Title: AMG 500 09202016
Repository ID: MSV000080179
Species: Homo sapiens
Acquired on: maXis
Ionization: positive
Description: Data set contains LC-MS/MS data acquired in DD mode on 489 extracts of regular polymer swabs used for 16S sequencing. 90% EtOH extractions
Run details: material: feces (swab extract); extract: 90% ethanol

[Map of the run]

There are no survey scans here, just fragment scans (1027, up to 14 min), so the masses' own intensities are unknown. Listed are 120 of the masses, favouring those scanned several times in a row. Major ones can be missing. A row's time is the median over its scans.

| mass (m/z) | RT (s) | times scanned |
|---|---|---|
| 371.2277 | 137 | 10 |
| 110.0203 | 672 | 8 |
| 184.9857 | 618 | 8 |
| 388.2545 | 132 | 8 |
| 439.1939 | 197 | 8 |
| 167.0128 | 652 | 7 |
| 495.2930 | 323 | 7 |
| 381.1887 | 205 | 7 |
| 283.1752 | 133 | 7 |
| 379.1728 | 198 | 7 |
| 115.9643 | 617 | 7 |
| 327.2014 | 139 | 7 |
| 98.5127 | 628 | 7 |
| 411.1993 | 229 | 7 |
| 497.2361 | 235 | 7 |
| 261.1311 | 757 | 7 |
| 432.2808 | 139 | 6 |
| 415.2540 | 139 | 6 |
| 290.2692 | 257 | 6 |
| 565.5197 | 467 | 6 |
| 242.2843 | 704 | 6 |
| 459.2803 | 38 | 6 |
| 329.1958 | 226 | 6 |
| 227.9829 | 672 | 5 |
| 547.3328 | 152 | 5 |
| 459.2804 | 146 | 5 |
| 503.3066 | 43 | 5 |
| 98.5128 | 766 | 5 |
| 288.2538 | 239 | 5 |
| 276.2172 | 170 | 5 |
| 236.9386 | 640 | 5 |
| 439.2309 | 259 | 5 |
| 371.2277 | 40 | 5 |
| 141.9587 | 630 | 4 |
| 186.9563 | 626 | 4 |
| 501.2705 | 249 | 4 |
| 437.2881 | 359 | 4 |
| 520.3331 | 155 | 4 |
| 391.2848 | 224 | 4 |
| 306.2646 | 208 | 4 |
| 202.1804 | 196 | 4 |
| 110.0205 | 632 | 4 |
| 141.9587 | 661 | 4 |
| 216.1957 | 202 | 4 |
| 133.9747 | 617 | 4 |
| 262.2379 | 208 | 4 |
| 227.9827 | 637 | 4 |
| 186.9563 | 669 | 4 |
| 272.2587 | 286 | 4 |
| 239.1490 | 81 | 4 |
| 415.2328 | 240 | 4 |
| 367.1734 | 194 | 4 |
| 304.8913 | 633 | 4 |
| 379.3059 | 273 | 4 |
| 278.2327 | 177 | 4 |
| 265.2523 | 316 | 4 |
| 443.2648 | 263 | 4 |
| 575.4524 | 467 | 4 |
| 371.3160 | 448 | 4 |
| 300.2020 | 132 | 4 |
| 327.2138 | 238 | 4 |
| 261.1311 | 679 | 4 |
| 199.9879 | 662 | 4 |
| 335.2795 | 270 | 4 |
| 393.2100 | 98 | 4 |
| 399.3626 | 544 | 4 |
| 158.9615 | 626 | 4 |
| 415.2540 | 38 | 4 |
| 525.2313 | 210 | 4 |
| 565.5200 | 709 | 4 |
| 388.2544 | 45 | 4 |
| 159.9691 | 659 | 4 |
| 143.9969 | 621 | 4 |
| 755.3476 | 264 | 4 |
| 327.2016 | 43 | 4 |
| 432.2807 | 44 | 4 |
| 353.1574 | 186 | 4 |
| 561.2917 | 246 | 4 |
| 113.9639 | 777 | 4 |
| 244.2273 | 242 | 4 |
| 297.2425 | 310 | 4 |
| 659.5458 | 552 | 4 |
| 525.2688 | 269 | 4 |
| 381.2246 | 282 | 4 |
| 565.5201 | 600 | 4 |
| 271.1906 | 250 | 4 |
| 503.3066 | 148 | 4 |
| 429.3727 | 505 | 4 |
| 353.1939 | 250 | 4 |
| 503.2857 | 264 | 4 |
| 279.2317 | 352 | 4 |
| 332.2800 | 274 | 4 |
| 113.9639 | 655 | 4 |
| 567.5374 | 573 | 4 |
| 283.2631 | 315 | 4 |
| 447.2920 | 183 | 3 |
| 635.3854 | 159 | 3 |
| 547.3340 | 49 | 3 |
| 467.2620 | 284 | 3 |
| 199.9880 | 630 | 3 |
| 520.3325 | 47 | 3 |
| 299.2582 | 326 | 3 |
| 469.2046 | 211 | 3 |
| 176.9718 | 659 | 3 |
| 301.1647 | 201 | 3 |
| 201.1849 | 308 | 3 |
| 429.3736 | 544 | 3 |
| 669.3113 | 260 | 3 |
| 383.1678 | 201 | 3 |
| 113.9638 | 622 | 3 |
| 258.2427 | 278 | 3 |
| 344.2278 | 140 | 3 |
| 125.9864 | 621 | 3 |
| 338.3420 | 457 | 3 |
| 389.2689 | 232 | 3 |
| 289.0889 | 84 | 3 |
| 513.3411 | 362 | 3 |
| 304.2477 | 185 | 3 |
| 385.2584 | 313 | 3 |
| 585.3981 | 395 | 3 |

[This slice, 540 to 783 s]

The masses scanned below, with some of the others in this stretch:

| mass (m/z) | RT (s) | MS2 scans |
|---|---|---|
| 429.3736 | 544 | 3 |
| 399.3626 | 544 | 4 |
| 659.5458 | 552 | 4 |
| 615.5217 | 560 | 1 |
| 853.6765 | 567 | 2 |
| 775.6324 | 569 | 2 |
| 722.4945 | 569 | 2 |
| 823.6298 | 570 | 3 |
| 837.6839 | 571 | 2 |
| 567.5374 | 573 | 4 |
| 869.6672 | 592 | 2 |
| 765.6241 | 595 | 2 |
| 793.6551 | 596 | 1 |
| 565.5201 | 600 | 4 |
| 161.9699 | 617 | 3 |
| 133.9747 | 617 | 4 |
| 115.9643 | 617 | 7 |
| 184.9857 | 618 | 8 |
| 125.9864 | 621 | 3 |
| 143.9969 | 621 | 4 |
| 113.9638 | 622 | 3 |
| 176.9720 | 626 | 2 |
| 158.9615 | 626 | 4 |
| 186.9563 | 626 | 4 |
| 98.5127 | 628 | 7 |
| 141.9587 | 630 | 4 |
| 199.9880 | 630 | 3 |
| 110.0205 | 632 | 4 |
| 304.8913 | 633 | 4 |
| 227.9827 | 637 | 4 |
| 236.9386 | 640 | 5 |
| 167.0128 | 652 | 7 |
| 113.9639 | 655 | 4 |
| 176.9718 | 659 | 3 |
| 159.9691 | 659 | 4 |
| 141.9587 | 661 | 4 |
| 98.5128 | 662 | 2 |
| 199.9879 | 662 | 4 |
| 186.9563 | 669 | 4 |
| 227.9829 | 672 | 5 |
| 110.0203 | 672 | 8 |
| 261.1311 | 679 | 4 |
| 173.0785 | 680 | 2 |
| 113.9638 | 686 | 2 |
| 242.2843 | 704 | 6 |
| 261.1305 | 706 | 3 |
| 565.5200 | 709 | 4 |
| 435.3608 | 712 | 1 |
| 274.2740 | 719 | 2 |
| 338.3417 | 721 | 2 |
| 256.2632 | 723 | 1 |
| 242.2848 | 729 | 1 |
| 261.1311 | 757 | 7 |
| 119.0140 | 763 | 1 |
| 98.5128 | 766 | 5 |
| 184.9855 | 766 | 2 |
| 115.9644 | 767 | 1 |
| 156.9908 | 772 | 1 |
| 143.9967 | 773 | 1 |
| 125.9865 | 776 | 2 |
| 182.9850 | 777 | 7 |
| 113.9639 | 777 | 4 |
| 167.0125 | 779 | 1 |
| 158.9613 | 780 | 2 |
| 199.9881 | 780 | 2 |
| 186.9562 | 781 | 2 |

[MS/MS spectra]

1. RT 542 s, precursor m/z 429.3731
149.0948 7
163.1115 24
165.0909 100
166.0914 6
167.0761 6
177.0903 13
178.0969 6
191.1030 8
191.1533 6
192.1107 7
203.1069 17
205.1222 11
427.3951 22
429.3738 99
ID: Ion formula C29H49O2+; adduct and structure open.
Assigned peaks:
- 429.3738 C29H49O2+ precursor
- 205.1222 C13H17O2+
- 203.1069 C13H15O2+
- 177.0903 C11H13O2+
- 165.0909 C10H13O2+
- 163.1115 C11H15O+

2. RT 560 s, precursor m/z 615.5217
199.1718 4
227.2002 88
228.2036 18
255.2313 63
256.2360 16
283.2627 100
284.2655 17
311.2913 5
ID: Ion formula probably C36H71O7+.
Assigned peaks:
- 283.2627 C18H35O2+
- 255.2313 C16H31O2+
- 227.2002 C14H27O2+
Structure candidates for C36H70O7 [M+H]+, most likely first:
- CCCCCCCCCCCCCCCC(=O)OCCOCCOCCOCCOC(=O)CCCCCCCCCCC: 0.43
- none of these: 0.57

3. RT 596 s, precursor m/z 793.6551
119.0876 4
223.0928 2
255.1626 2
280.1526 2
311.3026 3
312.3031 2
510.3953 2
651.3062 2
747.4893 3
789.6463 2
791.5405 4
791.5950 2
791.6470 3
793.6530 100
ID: Ion formula probably C44H90NO10+. What was isolated is the M+1 isotope of that ion.

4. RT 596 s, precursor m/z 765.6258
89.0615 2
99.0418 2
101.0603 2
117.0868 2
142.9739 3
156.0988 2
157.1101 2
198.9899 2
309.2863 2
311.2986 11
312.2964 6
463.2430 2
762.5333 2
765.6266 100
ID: Ion formula probably C46H85O8+. This scan alone may not settle the call.

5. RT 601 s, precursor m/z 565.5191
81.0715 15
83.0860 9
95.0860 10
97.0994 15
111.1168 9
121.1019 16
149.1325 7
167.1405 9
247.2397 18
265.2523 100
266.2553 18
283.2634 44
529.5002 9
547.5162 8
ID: Ion formula C36H69O4+; adduct and structure open.
Assigned peaks:
- 529.5002 C36H65O2+ (2 H2O lost)
- 283.2634 C18H35O2+
- 265.2523 C18H33O+
- 149.1325 C11H17+
- 121.1019 C9H13+
- 111.1168 C8H15+
- 95.0860 C7H11+
- 83.0860 C6H11+

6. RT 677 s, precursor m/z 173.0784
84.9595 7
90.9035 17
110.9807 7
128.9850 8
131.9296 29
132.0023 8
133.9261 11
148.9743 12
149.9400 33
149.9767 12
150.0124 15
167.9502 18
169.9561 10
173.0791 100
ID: Reads as inorganic or metal-containing ion. This scan alone may not settle the call.

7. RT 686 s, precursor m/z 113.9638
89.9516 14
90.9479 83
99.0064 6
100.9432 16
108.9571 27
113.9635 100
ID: Reads as iron adduct ion (FeC2H4NO+).

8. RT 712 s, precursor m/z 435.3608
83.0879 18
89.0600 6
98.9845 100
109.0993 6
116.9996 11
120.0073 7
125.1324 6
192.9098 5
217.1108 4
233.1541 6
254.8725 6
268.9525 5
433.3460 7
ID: [M+H]+ of C24H51O4P; a weak lead is Tris(2-ethylhexyl)phosphate, CCCCC(CC)COP(=O)(OCC(CC)CCCC)OCC(CC)CCCC or something close to it.
Assigned peaks:
- 125.1324 C9H17+
- 98.9845 H4O4P+
Structure candidates for C24H51O4P [M+H]+, most likely first:
- Tris(2-ethylhexyl)phosphate, CCCCC(CC)COP(=O)(OCC(CC)CCCC)OCC(CC)CCCC: 0.39
- trioctyl phosphate, CCCCCCCCOP(=O)(OCCCCCCCC)OCCCCCCCC: 0.04
- didodecyl hydrogen phosphate, CCCCCCCCCCCCOP(=O)(O)OCCCCCCCCCCCC: 0.03
- none of these: 0.54

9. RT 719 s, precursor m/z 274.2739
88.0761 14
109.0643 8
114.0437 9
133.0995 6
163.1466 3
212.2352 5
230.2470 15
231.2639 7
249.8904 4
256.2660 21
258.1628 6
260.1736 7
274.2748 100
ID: Ion C16H36NO2+, likely [M+H]+ of C16H35NO2; structure open.

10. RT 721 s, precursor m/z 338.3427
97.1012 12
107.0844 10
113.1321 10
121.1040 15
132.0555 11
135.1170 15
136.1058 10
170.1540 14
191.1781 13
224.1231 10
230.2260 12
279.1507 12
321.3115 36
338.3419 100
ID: Ion formula probably C22H44NO+.

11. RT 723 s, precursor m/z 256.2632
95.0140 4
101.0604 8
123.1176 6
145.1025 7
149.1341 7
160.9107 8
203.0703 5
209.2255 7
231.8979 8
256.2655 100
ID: Ion formula probably C16H34NO+.

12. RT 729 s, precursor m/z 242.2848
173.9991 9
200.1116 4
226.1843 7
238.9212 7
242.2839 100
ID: Ion formula probably C16H36N+.

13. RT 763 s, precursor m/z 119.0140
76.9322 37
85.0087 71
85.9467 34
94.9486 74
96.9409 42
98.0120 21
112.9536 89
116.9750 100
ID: Reads as inorganic or metal-containing ion. This scan alone may not settle the call.

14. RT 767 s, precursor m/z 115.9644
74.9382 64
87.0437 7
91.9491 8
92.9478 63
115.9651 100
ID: Reads as inorganic or metal-containing ion.

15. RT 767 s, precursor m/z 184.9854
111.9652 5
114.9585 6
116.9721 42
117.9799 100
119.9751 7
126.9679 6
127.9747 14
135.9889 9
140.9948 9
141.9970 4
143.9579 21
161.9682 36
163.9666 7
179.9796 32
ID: Reads as inorganic or metal-containing ion.

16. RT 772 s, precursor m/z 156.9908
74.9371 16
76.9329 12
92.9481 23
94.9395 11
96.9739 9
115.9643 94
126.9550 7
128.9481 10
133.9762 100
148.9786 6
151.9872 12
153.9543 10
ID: Reads as inorganic or metal-containing ion.

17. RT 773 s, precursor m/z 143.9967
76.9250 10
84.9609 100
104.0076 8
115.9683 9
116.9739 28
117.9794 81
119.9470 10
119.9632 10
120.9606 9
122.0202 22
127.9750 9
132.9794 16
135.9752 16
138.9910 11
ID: Reads as inorganic or metal-containing ion. This scan alone may not settle the call.

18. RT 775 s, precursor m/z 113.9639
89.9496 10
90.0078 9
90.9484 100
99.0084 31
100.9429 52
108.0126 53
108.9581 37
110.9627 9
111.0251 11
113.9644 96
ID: Reads as inorganic or metal-containing ion.

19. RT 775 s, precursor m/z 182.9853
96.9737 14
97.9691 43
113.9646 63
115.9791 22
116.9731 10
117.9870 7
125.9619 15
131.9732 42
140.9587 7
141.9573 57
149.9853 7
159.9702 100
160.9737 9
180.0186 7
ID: Reads as inorganic or metal-containing ion.

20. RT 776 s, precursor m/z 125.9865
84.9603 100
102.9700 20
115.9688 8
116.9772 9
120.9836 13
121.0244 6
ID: Reads as inorganic or metal-containing ion.

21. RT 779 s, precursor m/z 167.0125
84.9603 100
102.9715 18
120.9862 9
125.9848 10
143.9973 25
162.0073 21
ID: Reads as inorganic or metal-containing ion.

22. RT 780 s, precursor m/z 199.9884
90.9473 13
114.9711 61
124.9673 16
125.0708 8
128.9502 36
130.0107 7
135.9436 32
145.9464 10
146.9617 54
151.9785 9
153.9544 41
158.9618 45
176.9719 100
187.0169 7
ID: Reads as inorganic or metal-containing ion.

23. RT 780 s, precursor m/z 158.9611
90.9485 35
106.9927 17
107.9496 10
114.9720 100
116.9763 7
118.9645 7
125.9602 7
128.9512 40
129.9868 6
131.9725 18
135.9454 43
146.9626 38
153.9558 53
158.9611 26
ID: Reads as inorganic or metal-containing ion.

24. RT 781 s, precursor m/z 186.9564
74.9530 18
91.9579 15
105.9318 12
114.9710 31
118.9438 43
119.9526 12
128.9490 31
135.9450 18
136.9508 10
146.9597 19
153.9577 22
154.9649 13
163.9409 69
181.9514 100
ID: Reads as inorganic or metal-containing ion.

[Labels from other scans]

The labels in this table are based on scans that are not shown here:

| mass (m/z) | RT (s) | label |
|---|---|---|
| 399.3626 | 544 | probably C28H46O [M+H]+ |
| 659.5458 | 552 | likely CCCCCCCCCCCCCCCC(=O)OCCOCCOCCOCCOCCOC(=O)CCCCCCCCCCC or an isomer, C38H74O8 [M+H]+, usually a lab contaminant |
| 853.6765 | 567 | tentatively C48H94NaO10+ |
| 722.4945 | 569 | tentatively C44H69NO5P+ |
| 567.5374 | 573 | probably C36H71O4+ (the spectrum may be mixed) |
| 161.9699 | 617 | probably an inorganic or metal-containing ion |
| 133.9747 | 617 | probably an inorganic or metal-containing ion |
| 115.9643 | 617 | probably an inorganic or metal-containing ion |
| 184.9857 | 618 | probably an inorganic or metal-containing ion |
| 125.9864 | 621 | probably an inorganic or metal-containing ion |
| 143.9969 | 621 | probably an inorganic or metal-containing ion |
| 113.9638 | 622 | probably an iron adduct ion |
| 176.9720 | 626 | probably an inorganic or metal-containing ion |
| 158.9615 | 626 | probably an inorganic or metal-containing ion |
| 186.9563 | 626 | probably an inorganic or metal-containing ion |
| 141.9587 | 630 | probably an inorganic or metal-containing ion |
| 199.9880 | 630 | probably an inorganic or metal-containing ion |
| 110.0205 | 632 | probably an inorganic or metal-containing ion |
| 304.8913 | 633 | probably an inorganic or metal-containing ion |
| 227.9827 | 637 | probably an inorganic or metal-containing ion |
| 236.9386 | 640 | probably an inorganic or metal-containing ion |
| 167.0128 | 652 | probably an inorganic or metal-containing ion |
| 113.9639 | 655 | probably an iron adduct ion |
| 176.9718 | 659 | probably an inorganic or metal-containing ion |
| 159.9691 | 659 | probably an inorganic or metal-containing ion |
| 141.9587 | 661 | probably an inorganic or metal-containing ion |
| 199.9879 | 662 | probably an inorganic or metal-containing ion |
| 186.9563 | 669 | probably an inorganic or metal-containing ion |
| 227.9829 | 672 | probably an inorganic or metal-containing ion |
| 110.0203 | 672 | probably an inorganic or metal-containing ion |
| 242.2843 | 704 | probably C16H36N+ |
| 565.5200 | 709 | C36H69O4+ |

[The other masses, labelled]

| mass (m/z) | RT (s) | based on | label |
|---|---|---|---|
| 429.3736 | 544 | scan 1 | C29H49O2+ |
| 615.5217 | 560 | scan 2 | tentatively C36H71O7+ |
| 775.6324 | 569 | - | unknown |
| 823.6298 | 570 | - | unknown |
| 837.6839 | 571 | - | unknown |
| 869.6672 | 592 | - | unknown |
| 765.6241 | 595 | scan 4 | tentatively C46H85O8+ |
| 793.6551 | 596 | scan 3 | perhaps an isotope peak of C44H90NO10+ |
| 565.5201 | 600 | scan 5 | C36H69O4+ |
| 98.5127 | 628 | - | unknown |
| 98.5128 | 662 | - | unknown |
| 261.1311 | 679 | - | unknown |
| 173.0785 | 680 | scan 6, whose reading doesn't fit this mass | unknown |
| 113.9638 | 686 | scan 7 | probably an iron adduct ion |
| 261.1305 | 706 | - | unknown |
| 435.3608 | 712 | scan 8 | tentatively Tris(2-ethylhexyl)phosphate or an isomer, C24H51O4P [M+H]+, usually a lab contaminant |
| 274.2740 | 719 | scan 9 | probably C16H35NO2 [M+H]+ |
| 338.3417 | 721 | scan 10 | tentatively C22H44NO+ |
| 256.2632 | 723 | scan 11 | tentatively C16H34NO+ |
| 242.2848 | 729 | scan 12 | tentatively C16H36N+ |
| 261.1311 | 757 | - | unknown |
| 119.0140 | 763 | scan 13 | probably an inorganic or metal-containing ion |
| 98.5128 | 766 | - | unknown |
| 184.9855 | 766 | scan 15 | probably an inorganic or metal-containing ion |
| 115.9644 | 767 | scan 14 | probably an inorganic or metal-containing ion |
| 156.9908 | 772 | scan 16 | probably an inorganic or metal-containing ion |
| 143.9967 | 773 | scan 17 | probably an inorganic or metal-containing ion |
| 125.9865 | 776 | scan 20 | probably an inorganic or metal-containing ion |
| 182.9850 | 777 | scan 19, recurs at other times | probably an inorganic or metal-containing ion (perhaps background, or a peak's tail) |
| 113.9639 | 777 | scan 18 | probably an inorganic or metal-containing ion |
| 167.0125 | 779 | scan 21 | probably an inorganic or metal-containing ion |
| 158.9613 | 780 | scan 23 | probably an inorganic or metal-containing ion |
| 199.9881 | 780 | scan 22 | probably an inorganic or metal-containing ion |
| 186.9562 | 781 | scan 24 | probably an inorganic or metal-containing ion |